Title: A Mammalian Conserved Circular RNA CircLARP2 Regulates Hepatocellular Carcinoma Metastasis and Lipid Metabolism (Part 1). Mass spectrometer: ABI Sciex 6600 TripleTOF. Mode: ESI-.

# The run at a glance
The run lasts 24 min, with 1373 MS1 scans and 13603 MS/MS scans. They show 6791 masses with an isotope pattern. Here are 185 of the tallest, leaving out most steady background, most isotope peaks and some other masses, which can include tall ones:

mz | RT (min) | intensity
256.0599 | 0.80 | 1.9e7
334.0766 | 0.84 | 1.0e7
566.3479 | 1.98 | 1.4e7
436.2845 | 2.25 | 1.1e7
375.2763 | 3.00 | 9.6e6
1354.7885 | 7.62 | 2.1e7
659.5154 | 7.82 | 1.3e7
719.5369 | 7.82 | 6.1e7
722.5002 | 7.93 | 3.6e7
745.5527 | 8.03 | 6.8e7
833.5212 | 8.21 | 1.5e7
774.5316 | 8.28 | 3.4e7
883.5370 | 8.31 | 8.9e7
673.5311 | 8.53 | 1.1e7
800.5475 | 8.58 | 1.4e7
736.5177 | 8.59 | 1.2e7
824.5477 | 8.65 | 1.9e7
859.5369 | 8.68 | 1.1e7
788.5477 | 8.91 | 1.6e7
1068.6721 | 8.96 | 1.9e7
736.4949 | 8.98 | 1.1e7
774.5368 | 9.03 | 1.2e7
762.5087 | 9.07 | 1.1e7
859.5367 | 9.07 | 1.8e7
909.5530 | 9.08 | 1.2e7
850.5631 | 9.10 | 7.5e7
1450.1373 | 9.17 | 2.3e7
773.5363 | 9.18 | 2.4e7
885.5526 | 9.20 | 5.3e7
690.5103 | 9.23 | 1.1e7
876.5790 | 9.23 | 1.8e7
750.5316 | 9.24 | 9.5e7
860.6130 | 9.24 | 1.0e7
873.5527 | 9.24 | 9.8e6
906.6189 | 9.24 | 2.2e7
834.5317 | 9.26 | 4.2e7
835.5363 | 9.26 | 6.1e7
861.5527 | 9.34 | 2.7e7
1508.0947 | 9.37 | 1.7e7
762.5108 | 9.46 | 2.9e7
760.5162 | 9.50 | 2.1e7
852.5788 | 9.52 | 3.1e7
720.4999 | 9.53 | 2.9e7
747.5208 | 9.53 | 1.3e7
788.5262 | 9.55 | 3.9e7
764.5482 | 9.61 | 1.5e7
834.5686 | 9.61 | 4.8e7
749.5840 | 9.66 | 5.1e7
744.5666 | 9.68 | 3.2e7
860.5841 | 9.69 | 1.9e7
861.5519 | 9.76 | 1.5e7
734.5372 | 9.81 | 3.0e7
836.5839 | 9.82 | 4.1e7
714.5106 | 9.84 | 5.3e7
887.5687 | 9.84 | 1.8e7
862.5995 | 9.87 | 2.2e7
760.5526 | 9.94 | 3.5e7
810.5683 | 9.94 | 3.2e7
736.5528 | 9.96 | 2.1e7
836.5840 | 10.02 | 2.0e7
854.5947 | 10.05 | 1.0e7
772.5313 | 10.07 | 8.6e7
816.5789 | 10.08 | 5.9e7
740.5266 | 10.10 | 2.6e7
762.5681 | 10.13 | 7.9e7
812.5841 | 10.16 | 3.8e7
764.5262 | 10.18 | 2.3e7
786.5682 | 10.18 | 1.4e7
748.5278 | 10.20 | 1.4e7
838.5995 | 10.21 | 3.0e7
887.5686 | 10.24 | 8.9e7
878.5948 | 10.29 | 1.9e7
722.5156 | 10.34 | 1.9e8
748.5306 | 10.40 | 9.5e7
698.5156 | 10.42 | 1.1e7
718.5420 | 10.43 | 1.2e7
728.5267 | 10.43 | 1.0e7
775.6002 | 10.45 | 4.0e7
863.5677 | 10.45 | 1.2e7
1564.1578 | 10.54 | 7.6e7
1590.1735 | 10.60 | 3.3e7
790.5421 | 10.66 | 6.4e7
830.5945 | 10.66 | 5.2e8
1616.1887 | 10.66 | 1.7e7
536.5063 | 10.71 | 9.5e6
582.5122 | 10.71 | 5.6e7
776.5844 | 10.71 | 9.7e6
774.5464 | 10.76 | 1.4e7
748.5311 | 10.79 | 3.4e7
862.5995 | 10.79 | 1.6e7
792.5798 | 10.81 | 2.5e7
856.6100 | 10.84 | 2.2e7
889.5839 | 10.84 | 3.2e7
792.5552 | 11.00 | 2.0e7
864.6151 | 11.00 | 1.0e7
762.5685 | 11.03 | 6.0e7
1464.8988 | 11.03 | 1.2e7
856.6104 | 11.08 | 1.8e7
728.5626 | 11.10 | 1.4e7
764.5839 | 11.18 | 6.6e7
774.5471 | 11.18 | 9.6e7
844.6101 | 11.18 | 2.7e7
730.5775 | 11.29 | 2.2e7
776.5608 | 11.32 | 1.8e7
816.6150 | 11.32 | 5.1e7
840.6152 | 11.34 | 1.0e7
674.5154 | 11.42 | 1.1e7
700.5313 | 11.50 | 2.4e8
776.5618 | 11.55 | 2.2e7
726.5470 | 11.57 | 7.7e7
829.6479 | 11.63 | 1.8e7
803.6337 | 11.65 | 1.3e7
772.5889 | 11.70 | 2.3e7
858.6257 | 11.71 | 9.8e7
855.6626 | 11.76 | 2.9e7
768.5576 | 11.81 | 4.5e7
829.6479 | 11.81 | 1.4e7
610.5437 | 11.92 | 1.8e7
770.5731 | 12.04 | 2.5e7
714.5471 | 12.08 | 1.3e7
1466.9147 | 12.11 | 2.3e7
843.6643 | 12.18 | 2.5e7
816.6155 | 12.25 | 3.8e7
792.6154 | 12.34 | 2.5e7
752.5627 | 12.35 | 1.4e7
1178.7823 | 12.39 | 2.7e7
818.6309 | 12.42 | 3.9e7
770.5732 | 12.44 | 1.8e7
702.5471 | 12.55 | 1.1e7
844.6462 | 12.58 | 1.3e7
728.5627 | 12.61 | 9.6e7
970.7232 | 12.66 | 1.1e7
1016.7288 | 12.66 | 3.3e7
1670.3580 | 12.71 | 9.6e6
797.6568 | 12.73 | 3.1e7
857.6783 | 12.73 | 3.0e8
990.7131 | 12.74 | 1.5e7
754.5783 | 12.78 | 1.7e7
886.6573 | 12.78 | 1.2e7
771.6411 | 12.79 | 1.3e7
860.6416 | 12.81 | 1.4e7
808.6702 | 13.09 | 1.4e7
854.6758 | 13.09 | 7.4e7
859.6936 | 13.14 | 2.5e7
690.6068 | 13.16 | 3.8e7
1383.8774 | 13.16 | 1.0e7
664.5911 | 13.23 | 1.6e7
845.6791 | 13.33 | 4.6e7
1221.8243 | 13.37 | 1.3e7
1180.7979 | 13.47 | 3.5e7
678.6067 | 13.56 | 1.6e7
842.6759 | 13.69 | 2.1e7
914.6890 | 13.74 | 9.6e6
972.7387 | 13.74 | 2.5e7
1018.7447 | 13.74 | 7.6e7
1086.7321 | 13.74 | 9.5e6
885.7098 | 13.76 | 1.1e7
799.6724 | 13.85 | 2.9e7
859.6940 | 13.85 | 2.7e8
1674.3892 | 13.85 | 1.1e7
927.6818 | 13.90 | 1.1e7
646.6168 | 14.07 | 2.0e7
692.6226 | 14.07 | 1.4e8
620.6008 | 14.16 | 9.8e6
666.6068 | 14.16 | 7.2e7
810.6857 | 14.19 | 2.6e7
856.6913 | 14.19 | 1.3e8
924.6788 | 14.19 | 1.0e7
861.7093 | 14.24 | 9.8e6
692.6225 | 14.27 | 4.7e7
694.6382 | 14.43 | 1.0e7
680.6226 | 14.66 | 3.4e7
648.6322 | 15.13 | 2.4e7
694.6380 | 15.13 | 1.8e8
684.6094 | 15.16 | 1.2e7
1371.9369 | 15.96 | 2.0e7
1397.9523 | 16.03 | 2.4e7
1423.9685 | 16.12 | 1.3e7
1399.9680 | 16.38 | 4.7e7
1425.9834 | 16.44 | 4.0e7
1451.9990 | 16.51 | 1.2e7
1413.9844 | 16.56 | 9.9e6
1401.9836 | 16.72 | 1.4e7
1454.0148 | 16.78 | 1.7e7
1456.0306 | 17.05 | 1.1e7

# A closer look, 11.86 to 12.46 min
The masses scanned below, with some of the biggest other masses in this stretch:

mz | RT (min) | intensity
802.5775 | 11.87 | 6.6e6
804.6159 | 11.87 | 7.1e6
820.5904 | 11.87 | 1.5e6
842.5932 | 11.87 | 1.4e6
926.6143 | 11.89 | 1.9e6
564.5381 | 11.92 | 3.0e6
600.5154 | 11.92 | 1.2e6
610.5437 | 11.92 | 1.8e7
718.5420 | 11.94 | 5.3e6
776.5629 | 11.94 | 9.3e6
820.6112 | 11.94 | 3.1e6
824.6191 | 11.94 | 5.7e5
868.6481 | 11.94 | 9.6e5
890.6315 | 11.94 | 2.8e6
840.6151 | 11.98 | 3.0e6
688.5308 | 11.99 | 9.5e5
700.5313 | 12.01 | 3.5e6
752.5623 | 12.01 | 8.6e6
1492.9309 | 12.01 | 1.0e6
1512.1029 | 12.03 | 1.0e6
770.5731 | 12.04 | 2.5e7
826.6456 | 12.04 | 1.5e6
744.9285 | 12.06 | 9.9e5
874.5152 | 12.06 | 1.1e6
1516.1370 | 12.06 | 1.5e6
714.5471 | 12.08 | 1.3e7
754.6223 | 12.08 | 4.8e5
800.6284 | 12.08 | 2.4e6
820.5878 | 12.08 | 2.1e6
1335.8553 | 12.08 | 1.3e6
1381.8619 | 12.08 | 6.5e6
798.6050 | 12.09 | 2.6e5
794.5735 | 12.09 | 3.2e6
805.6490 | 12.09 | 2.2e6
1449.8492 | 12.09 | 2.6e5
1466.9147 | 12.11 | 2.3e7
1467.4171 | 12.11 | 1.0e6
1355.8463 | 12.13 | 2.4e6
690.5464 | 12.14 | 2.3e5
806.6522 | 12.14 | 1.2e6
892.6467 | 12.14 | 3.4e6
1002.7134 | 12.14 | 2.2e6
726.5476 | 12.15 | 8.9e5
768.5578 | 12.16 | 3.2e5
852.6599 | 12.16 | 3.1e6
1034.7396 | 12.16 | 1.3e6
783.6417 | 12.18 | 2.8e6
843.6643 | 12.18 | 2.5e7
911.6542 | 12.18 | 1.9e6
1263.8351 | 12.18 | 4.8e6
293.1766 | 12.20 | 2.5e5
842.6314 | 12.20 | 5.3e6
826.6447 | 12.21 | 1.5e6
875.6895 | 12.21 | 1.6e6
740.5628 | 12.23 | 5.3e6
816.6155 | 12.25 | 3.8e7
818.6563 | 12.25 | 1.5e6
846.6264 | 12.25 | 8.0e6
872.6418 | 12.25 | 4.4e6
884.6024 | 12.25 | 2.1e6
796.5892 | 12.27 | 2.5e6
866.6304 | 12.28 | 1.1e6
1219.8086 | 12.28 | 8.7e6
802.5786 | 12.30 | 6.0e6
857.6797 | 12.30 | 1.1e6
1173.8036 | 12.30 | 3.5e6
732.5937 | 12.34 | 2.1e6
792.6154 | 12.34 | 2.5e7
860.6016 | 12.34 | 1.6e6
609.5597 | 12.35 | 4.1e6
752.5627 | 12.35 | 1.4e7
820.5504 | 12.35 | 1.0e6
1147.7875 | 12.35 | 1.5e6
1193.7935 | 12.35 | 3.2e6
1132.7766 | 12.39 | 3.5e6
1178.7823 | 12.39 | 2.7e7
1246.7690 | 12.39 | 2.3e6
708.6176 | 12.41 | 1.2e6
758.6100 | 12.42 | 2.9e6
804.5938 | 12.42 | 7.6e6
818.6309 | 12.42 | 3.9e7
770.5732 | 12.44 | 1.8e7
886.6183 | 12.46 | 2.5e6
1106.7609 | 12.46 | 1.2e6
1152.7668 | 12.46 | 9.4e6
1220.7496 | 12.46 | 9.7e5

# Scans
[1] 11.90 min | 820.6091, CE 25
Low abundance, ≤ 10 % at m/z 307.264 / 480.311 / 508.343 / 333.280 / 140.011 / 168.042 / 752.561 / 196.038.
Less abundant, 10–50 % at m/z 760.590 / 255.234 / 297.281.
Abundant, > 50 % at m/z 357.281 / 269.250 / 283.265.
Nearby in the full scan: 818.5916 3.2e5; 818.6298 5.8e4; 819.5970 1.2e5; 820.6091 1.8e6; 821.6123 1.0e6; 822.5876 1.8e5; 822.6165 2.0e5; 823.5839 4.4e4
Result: Lipid: PC 17:0_18:0 (C43H86NO8P, [M+HCOO]-).
Fragment ions: 140.011 C2H7NO4P- | 255.234 C16H31O2- | 269.250 C17H33O2- | 283.265 C18H35O2- | 297.281 C19H37O2- | 333.280 C22H37O2- | 357.281 C24H37O2- | 480.311 C23H47NO7P- | 508.343 C25H51NO7P- | 760.590 C42H83NO8P-

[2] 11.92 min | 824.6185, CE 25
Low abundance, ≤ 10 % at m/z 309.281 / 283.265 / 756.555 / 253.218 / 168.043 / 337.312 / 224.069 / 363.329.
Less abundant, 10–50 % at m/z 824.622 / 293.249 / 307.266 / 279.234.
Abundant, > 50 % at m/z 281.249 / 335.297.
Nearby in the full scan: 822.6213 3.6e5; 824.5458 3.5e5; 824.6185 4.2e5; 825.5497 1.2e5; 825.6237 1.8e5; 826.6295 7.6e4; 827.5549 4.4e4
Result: phosphatidylethanolamine; PE 42:3; C47H88NO8P; [M-H]-. Sum composition; the individual chains are not resolved.
Fragment ions: 168.043 C4H11NO4P- | 253.218 C16H29O2- | 279.234 C18H31O2- | 281.249 C18H33O2- | 283.265 C18H35O2- | 293.249 C19H33O2- | 307.266 C20H35O2- | 309.281 C20H37O2- | 335.297 C22H39O2- | 337.312 C22H41O2- | 756.555 C42H79NO8P- | 824.622 precursor

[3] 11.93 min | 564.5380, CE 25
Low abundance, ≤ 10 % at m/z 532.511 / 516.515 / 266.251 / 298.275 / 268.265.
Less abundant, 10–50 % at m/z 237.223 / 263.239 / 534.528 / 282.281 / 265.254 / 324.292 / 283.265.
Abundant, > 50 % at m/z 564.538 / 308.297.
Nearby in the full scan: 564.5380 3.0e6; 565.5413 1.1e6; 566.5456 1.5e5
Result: [M-H]- of Cer 36:1;O2, C36H71NO3; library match, given at the level the spectrum supports. Only the total of carbons and double bonds is known. Belongs to ceramide.
Fragment ions: 237.223 C16H29O- | 263.239 C18H31O- | 265.254 C18H33O- | 282.281 C18H36NO- | 283.265 C18H35O2- | 308.297 C20H38NO- | 324.292 C20H38NO2- | 532.511 C35H66NO2- | 534.528 C35H68NO2- | 564.538 precursor

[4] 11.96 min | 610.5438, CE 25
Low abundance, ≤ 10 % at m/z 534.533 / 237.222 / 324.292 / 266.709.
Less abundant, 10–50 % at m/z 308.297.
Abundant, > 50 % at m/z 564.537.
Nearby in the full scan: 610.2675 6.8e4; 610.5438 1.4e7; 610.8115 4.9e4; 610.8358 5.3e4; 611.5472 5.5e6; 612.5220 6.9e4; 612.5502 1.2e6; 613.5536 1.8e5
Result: Comes out with scan 3, and together they fit one molecule, C36H71NO3, as [M-H]- there and [M+HCOO]- here. So this ion is probably C37H72NO5-.
Fragment ions: 308.297 C20H38NO- | 324.292 C20H38NO2- | 564.537 C36H70NO3-

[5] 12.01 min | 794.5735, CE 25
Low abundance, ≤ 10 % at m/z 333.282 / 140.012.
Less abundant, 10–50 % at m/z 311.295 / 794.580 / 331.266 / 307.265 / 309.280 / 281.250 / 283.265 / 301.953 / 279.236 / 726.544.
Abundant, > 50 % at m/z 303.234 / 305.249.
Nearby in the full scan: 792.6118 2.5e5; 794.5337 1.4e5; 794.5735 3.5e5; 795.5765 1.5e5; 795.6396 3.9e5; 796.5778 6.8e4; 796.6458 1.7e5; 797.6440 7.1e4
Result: Level 3: PE 40:4 | C45H82NO8P | [M-H]-.
Fragment ions: 140.012 C2H7NO4P- | 281.250 C18H33O2- | 283.265 C18H35O2- | 303.234 C20H31O2- | 305.249 C20H33O2- | 307.265 C20H35O2- | 309.280 C20H37O2- | 311.295 C20H39O2- | 331.266 C22H35O2- | 794.580 precursor

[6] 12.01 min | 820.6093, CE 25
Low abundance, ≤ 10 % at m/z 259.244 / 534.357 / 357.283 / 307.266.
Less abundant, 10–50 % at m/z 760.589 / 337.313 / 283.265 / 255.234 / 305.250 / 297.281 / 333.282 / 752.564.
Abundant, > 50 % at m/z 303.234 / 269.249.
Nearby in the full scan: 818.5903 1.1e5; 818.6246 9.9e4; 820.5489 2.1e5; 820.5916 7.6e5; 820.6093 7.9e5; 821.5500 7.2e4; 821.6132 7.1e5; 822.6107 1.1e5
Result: Likely formula C43H86NO8P ([M+HCOO]-, ion C44H87NO10P-). (p = 0.93). Likely class: Glycerophospholipids.
Fragment ions: 255.234 C16H31O2- | 259.244 C19H31- | 269.249 C17H33O2- | 283.265 C18H35O2- | 297.281 C19H37O2- | 303.234 C20H31O2- | 305.250 C20H33O2- | 307.266 C20H35O2- | 333.282 C22H37O2- | 337.313 C22H41O2- | 534.357 C27H53NO7P- | 760.589 C42H83NO8P-

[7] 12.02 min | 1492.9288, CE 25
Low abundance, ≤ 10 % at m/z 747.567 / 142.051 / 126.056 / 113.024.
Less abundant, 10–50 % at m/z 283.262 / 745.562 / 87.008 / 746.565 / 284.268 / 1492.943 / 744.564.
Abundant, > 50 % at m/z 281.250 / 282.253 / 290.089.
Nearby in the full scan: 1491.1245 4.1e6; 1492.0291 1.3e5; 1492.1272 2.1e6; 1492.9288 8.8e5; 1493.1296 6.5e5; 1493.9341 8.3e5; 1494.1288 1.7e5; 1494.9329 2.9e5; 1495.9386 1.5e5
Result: No annotation.

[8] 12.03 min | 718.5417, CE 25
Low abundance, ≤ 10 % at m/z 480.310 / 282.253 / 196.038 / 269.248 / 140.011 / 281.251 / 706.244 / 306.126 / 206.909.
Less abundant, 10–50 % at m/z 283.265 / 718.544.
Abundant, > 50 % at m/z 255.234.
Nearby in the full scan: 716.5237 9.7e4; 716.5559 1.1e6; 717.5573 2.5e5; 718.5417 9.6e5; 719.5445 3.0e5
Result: phosphatidylethanolamine; PE 16:0_18:0; C39H78NO8P; [M-H]-.
Fragment ions: 255.234 C16H31O2- | 283.265 C18H35O2- | 480.310 C23H47NO7P- | 718.544 precursor

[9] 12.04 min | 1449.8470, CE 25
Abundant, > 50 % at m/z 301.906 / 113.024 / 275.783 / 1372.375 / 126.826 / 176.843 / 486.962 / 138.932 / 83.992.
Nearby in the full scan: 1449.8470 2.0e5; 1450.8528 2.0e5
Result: Best ion formula, uncertain: C70H124F3N2O25-. This ion alone may not settle the call. Much of the strong signal is not assigned to this ion.

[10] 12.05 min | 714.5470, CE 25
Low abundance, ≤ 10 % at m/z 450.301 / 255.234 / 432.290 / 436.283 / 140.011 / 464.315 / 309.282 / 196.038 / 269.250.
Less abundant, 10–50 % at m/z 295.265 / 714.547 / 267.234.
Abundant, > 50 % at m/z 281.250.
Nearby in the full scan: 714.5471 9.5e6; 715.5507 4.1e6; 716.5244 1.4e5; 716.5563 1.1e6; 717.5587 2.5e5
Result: Ion formula C40H77NO7P-; adduct and structure open. (p = 1.00). Likely class: Glycerophospholipids.
Fragment ions: 255.234 C16H31O2- | 267.234 C17H31O2- | 281.250 C18H33O2- | 295.265 C19H35O2- | 450.301 C22H45NO6P- | 714.547 precursor

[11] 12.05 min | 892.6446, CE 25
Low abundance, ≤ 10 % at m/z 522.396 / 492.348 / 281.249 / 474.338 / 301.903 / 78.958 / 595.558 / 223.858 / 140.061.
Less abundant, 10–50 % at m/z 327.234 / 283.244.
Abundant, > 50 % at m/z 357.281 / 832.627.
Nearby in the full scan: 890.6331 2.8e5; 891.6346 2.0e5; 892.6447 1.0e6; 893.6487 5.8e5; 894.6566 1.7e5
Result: Likely formula C50H90NO7P ([M+HCOO]-, ion C51H91NO9P-). (p = 0.96). Likely class: Glycerophospholipids.
Fragment ions: 283.244 C21H31- | 327.234 C22H31O2- | 357.281 C24H37O2- | 492.348 C25H51NO6P- | 832.627 C49H87NO7P-

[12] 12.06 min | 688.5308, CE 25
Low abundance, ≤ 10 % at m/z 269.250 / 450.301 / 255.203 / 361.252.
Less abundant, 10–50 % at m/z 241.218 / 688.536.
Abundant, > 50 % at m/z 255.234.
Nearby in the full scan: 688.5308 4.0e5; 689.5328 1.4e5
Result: Ion formula C38H75NO7P-; adduct and structure open. (p = 0.92).
Fragment ions: 241.218 C15H29O2- | 255.234 C16H31O2- | 269.250 C17H33O2- | 450.301 C22H45NO6P- | 688.536 precursor

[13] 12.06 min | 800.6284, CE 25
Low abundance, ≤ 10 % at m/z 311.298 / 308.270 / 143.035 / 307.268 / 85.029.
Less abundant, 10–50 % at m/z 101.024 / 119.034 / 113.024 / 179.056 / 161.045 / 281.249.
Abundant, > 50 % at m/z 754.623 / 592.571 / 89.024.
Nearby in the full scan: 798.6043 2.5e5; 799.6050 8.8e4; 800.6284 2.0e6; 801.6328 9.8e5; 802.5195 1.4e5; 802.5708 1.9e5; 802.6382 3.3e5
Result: Ion formula C45H86NO10-; adduct and structure open. (p = 0.99).
Fragment ions: 85.029 C4H5O2- | 113.024 C5H5O3- | 119.034 C4H7O4- | 143.035 C6H7O4- | 161.045 C6H9O5- | 179.056 C6H11O6- | 281.249 C18H33O2- | 592.571 C38H74NO3- | 754.623 C44H84NO8-

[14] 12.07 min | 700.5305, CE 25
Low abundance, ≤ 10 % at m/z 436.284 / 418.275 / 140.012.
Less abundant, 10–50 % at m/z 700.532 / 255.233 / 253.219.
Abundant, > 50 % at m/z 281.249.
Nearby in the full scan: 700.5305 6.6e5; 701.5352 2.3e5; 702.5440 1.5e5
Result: Likely formula C39H76NO7P ([M-H]-, ion C39H75NO7P-). (p = 0.99). Likely class: Glycerophospholipids.
Fragment ions: 253.219 C16H29O2- | 255.233 C16H31O2- | 281.249 C18H33O2- | 436.284 C21H43NO6P- | 700.532 precursor

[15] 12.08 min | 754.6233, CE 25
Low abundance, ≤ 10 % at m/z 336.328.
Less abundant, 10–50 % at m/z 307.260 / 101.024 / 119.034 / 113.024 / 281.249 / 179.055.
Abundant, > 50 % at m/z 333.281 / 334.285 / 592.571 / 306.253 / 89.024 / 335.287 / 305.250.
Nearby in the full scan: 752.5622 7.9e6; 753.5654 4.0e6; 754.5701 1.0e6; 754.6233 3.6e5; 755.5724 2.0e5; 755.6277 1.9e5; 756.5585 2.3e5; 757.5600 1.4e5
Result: Elutes with scan 13, whose fragments include this mass, so it may be a piece broken off in the ion source. Without that clue: [M-H]- of HexCer 38:1;O2, C44H85NO8. The spectrum may be mixed.

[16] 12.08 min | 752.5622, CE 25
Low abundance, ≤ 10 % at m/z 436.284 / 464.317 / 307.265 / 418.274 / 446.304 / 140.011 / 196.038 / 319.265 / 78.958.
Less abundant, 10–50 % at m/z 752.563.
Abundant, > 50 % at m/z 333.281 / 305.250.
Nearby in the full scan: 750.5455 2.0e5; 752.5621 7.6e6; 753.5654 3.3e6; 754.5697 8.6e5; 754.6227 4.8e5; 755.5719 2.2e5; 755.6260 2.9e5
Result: Likely formula C43H80NO7P ([M-H]-, ion C43H79NO7P-). (p = 0.98). Likely class: Glycerophospholipids.
Fragment ions: 305.250 C20H33O2- | 307.265 C20H35O2- | 333.281 C22H37O2- | 436.284 C21H43NO6P- | 464.317 C23H47NO6P- | 752.563 precursor

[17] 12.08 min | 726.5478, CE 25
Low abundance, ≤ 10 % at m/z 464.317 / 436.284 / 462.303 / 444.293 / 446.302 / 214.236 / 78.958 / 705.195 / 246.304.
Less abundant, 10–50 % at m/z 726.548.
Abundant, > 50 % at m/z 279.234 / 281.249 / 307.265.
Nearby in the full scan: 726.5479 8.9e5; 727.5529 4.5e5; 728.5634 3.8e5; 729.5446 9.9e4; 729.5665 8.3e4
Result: Likely formula C41H78NO7P ([M-H]-, ion C41H77NO7P-). (p = 0.99). Likely class: Glycerophospholipids.
Fragment ions: 279.234 C18H31O2- | 281.249 C18H33O2- | 307.265 C20H35O2- | 436.284 C21H43NO6P- | 464.317 C23H47NO6P- | 726.548 precursor

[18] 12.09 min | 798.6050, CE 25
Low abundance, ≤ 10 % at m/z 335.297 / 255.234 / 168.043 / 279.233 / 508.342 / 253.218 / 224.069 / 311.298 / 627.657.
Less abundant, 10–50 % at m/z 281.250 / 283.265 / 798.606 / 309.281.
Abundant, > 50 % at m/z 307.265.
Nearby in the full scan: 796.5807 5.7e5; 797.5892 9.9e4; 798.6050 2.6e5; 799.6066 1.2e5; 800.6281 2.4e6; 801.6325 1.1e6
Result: Likely formula C45H86NO8P ([M-H]-, ion C45H85NO8P-). (p = 0.97). Likely class: Glycerophospholipids.
Fragment ions: 168.043 C4H11NO4P- | 255.234 C16H31O2- | 279.233 C18H31O2- | 281.250 C18H33O2- | 283.265 C18H35O2- | 307.265 C20H35O2- | 309.281 C20H37O2- | 335.297 C22H39O2- | 508.342 C25H51NO7P- | 798.606 precursor
Ranked candidates for C45H86NO8P [M-H]-: CCCCCC=CCC=CCCCCCCCCCC(=O)OC(COC(=O)CCCCCCCCCCCCCCCCC)COP(=O)(O)OCCN(C)C (18%) | CCCCCC=CCC=CCCCCCCCCCC(=O)OCC(COP(=O)(O)OCCN(C)C)OC(=O)CCCCCCCCCCCCCCCCC (11%) | not listed (71%)

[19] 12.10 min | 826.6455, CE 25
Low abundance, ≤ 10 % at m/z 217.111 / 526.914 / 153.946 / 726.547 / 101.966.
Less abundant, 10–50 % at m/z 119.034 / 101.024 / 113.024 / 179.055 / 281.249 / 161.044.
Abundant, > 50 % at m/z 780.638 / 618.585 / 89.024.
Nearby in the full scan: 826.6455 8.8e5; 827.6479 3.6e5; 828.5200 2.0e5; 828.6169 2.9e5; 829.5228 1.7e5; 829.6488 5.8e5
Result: Ion formula C47H88NO10-; adduct and structure open. (p = 0.97).
Fragment ions: 113.024 C5H5O3- | 281.249 C18H33O2- | 618.585 C40H76NO3- | 780.638 C46H86NO8-

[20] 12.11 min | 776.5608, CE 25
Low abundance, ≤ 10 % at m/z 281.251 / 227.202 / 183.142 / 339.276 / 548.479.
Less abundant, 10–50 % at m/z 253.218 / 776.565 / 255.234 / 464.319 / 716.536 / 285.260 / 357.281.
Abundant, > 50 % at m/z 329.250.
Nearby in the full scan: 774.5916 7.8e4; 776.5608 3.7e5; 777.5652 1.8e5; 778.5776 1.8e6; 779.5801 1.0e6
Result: Ion formula C45H79NO7P-; adduct and structure open. (p = 1.00).
Fragment ions: 227.202 C14H27O2- | 253.218 C16H29O2- | 255.234 C16H31O2- | 285.260 C21H33- | 329.250 C22H33O2- | 357.281 C24H37O2- | 776.565 precursor

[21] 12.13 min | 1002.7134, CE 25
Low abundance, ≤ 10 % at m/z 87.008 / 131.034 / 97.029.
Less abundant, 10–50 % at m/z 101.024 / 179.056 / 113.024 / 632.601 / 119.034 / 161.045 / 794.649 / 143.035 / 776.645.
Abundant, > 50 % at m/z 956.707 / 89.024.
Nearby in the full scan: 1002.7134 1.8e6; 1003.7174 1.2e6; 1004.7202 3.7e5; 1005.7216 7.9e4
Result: Ion formula C54H100NO15-; adduct and structure open. (p = 0.97).
Fragment ions: 119.034 C4H7O4- | 143.035 C6H7O4- | 161.045 C6H9O5- | 632.601 C41H78NO3- | 776.645 C47H86NO7- | 956.707 C53H98NO13-

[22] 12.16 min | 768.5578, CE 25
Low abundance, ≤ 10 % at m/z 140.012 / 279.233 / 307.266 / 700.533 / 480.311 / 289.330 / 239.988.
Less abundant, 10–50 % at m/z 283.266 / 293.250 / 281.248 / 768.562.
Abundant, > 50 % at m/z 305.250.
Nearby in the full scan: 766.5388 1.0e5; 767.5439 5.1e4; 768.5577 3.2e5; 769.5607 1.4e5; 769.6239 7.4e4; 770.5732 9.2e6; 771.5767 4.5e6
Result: Level 3: PE 18:0_20:3 | C43H80NO8P | [M-H]-. Double-bond positions are not determined.
Fragment ions: 140.012 C2H7NO4P- | 279.233 C18H31O2- | 283.266 C18H35O2- | 293.250 C19H33O2- | 305.250 C20H33O2- | 307.266 C20H35O2- | 480.311 C23H47NO7P- | 700.533 C39H75NO7P- | 768.562 precursor

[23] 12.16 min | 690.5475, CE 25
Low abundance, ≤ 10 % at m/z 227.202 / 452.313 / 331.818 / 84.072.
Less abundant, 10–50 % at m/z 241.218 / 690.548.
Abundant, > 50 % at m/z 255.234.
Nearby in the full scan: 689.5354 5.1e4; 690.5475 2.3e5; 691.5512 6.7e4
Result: Formula candidates: C38H77NO7P- 0.74. Under C38H77NO7P-: assigned product ions: 255.234 C16H31O2-, 241.218 C15H29O2-, 227.202 C14H27O2-.

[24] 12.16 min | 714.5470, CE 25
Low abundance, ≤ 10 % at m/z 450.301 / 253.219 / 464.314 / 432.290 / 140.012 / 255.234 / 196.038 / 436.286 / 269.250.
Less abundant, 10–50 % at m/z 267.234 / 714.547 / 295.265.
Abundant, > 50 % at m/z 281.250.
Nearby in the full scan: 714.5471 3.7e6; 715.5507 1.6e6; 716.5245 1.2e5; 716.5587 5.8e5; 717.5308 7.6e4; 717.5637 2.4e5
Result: Likely formula C40H78NO7P ([M-H]-, ion C40H77NO7P-). (p = 0.99). Likely class: Glycerophospholipids.
Fragment ions: 267.234 C17H31O2- | 281.250 C18H33O2- | 295.265 C19H35O2- | 450.301 C22H45NO6P- | 714.547 precursor

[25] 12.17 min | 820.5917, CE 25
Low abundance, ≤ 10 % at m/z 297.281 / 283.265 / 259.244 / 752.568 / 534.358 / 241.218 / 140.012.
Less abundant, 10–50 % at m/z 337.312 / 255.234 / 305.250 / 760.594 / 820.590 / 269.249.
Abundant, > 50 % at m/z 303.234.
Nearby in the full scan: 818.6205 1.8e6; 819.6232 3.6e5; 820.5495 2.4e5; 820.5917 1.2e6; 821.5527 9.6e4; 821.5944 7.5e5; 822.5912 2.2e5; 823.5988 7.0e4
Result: [M-H]- of PE 20:4_22:1, C47H84NO8P (rule-based lipid annotation). Chain lengths come from the fragments; sn-positions and double-bond positions are open.
Fragment ions: 140.012 C2H7NO4P- | 241.218 C15H29O2- | 255.234 C16H31O2- | 259.244 C19H31- | 269.249 C17H33O2- | 283.265 C18H35O2- | 297.281 C19H37O2- | 303.234 C20H31O2- | 305.250 C20H33O2- | 337.312 C22H41O2- | 534.358 C27H53NO7P- | 820.590 precursor

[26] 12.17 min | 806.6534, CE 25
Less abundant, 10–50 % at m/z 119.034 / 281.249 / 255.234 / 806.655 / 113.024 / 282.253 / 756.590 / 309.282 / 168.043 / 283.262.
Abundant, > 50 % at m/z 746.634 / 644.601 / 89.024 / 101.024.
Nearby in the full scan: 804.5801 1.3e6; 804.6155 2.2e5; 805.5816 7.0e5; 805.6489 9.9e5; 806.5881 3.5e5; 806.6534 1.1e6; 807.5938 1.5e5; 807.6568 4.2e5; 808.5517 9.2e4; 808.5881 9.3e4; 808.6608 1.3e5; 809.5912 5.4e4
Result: Ion formula C48H88NO8-; adduct and structure open. (p = 0.92).
Fragment ions: 168.043 C8H8O4-• | 255.234 C16H31O2- | 281.249 C18H33O2- | 309.282 C20H37O2- | 644.601 C42H78NO3- | 746.634 C46H84NO6- | 806.655 precursor

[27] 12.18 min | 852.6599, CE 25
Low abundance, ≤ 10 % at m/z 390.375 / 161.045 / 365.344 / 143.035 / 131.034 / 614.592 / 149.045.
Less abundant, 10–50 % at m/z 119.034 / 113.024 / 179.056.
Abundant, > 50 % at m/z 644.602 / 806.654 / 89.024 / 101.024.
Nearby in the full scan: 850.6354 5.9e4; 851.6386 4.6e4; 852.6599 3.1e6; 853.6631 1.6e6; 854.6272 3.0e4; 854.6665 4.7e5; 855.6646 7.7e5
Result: Ion formula C49H90NO10-; adduct and structure open. (p = 0.99). Likely class: Sphingolipids.
Fragment ions: 119.034 C4H7O4- | 143.035 C6H7O4- | 149.045 C5H9O5- | 161.045 C6H9O5- | 179.056 C6H11O6- | 365.344 C24H45O2- | 390.375 C26H48NO- | 644.602 C42H78NO3- | 806.654 C48H88NO8-

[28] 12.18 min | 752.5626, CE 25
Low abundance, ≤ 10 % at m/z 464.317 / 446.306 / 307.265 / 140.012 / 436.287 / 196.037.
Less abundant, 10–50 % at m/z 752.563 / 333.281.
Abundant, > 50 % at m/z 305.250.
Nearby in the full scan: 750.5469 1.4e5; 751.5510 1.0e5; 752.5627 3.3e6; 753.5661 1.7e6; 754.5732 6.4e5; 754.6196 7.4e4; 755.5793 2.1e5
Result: Likely formula C43H80NO7P ([M-H]-, ion C43H79NO7P-). (p = 1.00). Likely class: Glycerophospholipids.
Fragment ions: 305.250 C20H33O2- | 333.281 C22H37O2- | 464.317 C23H47NO6P- | 752.563 precursor

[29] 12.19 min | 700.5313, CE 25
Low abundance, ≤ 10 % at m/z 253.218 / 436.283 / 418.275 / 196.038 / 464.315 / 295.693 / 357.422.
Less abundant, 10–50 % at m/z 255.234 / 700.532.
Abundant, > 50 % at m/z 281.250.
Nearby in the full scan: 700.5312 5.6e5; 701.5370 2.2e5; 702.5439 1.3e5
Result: Likely formula C39H76NO7P ([M-H]-, ion C39H75NO7P-). (p = 0.99). Likely class: Glycerophospholipids.
Fragment ions: 253.218 C16H29O2- | 255.234 C16H31O2- | 281.250 C18H33O2- | 436.283 C21H43NO6P- | 700.532 precursor

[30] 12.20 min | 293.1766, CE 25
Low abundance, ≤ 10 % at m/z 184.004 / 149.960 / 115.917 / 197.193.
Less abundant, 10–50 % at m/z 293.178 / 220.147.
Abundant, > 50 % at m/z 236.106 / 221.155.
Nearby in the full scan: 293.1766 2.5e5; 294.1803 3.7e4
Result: Ion formula C17H25O4-; adduct and structure open. (p = 1.00).
Fragment ions: 220.147 C14H20O2-• | 221.155 C14H21O2- | 236.106 C13H16O4-• | 293.178 precursor

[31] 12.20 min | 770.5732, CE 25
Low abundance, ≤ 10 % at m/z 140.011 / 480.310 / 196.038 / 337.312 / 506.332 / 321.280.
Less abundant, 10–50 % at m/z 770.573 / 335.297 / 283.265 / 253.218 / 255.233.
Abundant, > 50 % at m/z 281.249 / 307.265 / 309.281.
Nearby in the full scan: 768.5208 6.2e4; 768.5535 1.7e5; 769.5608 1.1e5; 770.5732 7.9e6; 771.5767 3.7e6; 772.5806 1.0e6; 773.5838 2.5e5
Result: Lipid: PE 38:2 (C43H82NO8P, [M-H]-). Only the total of carbons and double bonds is known.
Fragment ions: 196.038 C5H11NO5P- | 253.218 C16H29O2- | 255.233 C16H31O2- | 281.249 C18H33O2- | 283.265 C18H35O2- | 307.265 C20H35O2- | 309.281 C20H37O2- | 335.297 C22H39O2- | 337.312 C22H41O2- | 480.310 C23H47NO7P- | 770.573 precursor

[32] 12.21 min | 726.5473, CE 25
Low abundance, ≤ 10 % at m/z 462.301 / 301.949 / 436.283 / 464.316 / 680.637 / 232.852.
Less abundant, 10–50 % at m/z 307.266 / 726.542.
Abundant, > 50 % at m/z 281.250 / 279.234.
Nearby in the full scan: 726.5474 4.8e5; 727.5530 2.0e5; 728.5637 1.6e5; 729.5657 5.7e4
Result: Likely formula C41H78NO7P ([M-H]-, ion C41H77NO7P-). (p = 0.98).
Fragment ions: 279.234 C18H31O2- | 281.250 C18H33O2- | 307.266 C20H35O2- | 462.301 C23H45NO6P- | 464.316 C23H47NO6P- | 726.542 precursor

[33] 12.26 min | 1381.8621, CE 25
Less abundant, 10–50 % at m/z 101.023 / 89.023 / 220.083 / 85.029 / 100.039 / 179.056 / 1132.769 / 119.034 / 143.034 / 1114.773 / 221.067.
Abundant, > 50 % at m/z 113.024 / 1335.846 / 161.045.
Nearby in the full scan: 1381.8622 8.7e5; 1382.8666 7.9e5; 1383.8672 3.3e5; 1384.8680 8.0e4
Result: Ion formula C69H125N2O25-; adduct and structure open. (p = 0.95). Likely class: Sphingolipids.
Fragment ions: 113.024 C5H5O3- | 161.045 C6H9O5- | 179.056 C6H11O6- | 220.083 C8H14NO6- | 221.067 C8H13O7-

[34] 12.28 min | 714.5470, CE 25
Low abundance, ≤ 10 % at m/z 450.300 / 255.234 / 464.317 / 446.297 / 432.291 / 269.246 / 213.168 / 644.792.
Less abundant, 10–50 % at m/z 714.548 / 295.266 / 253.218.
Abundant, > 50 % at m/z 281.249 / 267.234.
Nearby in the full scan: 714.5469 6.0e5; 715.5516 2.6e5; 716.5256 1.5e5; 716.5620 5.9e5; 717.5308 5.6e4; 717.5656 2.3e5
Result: Likely formula C40H78NO7P ([M-H]-, ion C40H77NO7P-). (p = 0.97). Likely class: Glycerophospholipids.
Fragment ions: 253.218 C16H29O2- | 255.234 C16H31O2- | 267.234 C17H31O2- | 281.249 C18H33O2- | 295.266 C19H35O2- | 450.300 C22H45NO6P- | 464.317 C23H47NO6P- | 714.548 precursor

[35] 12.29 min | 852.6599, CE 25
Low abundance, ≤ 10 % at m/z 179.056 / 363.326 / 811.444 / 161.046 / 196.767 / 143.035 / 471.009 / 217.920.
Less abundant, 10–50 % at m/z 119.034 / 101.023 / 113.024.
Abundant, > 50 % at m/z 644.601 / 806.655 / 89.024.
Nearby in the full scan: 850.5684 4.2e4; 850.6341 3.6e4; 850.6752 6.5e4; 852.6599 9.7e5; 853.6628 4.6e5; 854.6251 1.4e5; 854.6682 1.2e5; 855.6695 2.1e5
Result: Ion formula C49H90NO10-; adduct and structure open. (p = 0.99). Likely class: Sphingolipids.
Fragment ions: 113.024 C5H5O3- | 119.034 C4H7O4- | 143.035 C6H7O4- | 161.046 C6H9O5- | 179.056 C6H11O6- | 644.601 C42H78NO3- | 806.655 C48H88NO8-

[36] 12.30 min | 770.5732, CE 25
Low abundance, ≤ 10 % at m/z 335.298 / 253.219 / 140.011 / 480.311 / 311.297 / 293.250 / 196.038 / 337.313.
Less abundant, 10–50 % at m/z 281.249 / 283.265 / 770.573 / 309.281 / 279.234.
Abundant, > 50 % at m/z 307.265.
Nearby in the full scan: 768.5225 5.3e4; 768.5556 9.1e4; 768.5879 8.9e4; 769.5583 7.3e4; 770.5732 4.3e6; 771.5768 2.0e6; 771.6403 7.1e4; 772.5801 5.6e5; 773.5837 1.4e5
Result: phosphatidylethanolamine; PE 38:2; C43H82NO8P; [M-H]-.
Fragment ions: 253.219 C16H29O2- | 279.234 C18H31O2- | 281.249 C18H33O2- | 283.265 C18H35O2- | 307.265 C20H35O2- | 309.281 C20H37O2- | 480.311 C23H47NO7P- | 770.573 precursor

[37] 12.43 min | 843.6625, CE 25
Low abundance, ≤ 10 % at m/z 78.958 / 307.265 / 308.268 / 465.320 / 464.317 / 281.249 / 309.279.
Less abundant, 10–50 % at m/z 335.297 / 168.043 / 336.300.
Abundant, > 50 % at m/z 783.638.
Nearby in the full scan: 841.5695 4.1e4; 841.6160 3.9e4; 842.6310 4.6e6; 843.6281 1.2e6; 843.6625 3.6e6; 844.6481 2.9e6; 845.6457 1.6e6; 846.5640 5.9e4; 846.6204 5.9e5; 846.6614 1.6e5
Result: Fragments are those of a sphingomyelin. Mass fits SM 41:2;O2, C46H91N2O6P, as [M+HCOO]-. Only the total of carbons and double bonds is known.
Fragment ions: 168.043 C4H11NO4P- | 307.265 C20H35O2- | 335.297 C22H39O2-

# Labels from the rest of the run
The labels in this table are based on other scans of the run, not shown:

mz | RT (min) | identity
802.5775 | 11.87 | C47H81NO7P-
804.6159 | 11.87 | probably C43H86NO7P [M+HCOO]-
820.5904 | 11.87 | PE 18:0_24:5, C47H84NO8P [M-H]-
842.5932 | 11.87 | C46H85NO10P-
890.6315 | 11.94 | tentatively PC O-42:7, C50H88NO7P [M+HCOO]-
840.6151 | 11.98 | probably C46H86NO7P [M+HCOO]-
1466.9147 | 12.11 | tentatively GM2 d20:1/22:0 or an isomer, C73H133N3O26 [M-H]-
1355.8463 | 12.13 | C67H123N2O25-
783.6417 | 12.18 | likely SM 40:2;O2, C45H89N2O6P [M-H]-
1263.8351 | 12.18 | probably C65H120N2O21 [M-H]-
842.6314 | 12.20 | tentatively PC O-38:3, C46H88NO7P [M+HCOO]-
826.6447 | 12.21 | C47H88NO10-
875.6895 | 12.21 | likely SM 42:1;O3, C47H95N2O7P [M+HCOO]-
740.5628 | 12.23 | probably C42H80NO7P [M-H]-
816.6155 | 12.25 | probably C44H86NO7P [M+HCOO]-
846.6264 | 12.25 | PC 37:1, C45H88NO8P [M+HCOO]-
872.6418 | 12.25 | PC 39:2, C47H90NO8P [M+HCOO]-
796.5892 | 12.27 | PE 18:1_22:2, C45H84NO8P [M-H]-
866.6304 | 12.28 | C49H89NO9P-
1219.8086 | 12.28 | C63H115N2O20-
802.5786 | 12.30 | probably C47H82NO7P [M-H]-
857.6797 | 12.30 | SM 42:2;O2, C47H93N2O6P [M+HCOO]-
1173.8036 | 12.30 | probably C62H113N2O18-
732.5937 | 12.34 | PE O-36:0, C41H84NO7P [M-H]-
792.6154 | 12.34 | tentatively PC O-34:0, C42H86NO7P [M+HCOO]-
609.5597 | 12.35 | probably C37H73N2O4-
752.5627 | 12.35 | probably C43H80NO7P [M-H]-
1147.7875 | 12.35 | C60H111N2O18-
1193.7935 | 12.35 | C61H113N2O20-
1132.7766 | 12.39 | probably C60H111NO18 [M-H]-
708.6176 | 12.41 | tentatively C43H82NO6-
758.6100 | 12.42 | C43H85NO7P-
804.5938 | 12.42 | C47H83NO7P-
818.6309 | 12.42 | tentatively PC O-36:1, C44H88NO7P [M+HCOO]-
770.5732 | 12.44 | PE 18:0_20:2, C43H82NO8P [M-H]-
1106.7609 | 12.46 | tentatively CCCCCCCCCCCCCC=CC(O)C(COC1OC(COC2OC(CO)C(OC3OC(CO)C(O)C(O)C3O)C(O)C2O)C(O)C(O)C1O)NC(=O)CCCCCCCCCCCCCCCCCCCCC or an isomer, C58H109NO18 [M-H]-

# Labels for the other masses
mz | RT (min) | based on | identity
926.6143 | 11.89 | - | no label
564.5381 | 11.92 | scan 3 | putatively Cer 36:1;O2, C36H71NO3 [M-H]-
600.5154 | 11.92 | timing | probably [M+Cl]- of the molecule that gives 564.5381 (putatively Cer 36:1;O2)
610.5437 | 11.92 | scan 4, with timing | probably [M+HCOO]- of the molecule that gives 564.5381 (putatively Cer 36:1;O2)
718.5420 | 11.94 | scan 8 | PE 16:0_18:0, C39H78NO8P [M-H]-
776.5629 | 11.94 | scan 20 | C45H79NO7P-
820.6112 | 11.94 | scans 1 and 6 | PC 17:0_18:0, C43H86NO8P [M+HCOO]-
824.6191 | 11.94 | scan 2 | PE 42:3, C47H88NO8P [M-H]-
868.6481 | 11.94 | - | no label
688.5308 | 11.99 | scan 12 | C38H75NO7P-
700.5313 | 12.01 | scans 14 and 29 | probably C39H76NO7P [M-H]-
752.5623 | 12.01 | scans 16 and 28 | probably C43H80NO7P [M-H]-
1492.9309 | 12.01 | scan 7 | no label
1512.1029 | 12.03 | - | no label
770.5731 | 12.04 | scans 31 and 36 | PE 38:2, C43H82NO8P [M-H]-
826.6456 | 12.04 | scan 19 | C47H88NO10-
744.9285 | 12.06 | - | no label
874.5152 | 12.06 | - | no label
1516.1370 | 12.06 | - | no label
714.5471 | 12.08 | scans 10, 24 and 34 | probably C40H78NO7P [M-H]-
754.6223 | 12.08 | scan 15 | likely HexCer 38:1;O2, C44H85NO8 [M-H]- (the spectrum may be mixed)
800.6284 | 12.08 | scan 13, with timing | probably [M+HCOO]- of the molecule that gives 754.6223 (likely HexCer 38:1;O2)
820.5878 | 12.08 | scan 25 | PE 20:4_22:1, C47H84NO8P [M-H]-
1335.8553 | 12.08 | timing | probably [M-H]- of the molecule that gives 1381.8619 (C68H124N2O23)
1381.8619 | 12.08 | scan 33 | C69H125N2O25-, which with 1335.8553 fits [M+HCOO]- of C68H124N2O23
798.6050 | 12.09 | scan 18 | probably C45H86NO8P [M-H]-
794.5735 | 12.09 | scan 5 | PE 40:4, C45H82NO8P [M-H]-
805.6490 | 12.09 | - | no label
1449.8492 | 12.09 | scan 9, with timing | tentatively C70H124F3N2O25- (the spectrum may be mixed), though it may just be [M+HCOO+HCOONa]- of the molecule that gives 1381.8619 (C68H124N2O23)
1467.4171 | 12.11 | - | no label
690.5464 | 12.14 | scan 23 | no label
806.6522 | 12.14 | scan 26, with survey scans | probably an isotope peak of 805.6490, and not the ion that its scan alone suggests
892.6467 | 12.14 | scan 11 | probably C50H90NO7P [M+HCOO]-
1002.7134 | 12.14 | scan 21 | C54H100NO15-
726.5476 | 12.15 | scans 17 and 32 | probably C41H78NO7P [M-H]-
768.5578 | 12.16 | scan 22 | PE 18:0_20:3, C43H80NO8P [M-H]-
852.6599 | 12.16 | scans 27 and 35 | C49H90NO10-
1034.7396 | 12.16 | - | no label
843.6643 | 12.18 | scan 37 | SM 41:2;O2, C46H91N2O6P [M+HCOO]-
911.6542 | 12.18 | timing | probably [M+HCOO+HCOONa]- of the molecule that gives 843.6643 (SM 41:2;O2)
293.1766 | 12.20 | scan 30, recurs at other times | C17H25O4- (perhaps background, or a peak's tail)
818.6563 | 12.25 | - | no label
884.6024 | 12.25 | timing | probably [M+HCOO+HCOONa]- of the molecule that gives 816.6155 (C44H86NO7P)
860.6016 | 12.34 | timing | probably [M+HCOO+HCOONa]- of the molecule that gives 792.6154 (tentatively PC O-34:0)
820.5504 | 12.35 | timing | probably [M-H+HCOONa]- of the molecule that gives 752.5627 (C43H80NO7P)
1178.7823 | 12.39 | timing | probably [M+HCOO]- of the molecule that gives 1132.7766 (C60H111NO18)
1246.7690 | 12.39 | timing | probably [M+CF3COO]- of the molecule that gives 1132.7766 (C60H111NO18)
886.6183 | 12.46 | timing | probably [M+HCOO+HCOONa]- of the molecule that gives 818.6309 (tentatively PC O-36:1)
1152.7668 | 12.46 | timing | probably [M+HCOO]- of the molecule that gives 1106.7609 (C58H109NO18)
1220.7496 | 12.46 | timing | probably [M+CF3COO]- of the molecule that gives 1106.7609 (C58H109NO18)

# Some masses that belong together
- At 11.92 min, 3 masses probably come from one molecule, putatively Cer 36:1;O2 (C36H71NO3): 564.5381 [M-H]-, 610.5437 [M+HCOO]- and 600.5154 [M+Cl]-.
- At 12.08 min, 2 masses probably come from one molecule, likely HexCer 38:1;O2 (C44H85NO8): 754.6223 [M-H]- and 800.6284 [M+HCOO]-.
- At 12.08 min, 2 masses probably come from one molecule, C68H124N2O23: 1381.8619 [M+HCOO]- and 1335.8553 [M-H]-.
- At 12.18 min, 2 masses probably come from one molecule, SM 41:2;O2 (C46H91N2O6P): 843.6643 [M+HCOO]- and 911.6542 [M+HCOO+HCOONa]-.
- At 12.25 min, 2 masses probably come from one molecule, C44H86NO7P: 816.6155 [M+HCOO]- and 884.6024 [M+HCOO+HCOONa]-.
- At 12.34 min, 2 masses probably come from one molecule, tentatively PC O-34:0 (C42H86NO7P): 792.6154 [M+HCOO]- and 860.6016 [M+HCOO+HCOONa]-.
- At 12.35 min, 2 masses probably come from one molecule, C43H80NO7P: 752.5627 [M-H]- and 820.5504 [M-H+HCOONa]-.
- At 12.39 min, 3 masses probably come from one molecule, C60H111NO18: 1132.7766 [M-H]-, 1178.7823 [M+HCOO]- and 1246.7690 [M+CF3COO]-.
- At 12.42 min, 2 masses probably come from one molecule, tentatively PC O-36:1 (C44H88NO7P): 818.6309 [M+HCOO]- and 886.6183 [M+HCOO+HCOONa]-.
- At 12.46 min, 3 masses probably come from one molecule, tentatively CCCCCCCCCCCCCC=CC(O)C(COC1OC(COC2OC(CO)C(OC3OC(CO)C(O)C(O)C3O)C(O)C2O)C(O)C(O)C1O)NC(=O)CCCCCCCCCCCCCCCCCCCCC or an isomer (C58H109NO18): 1106.7609 [M-H]-, 1152.7668 [M+HCOO]- and 1220.7496 [M+CF3COO]-.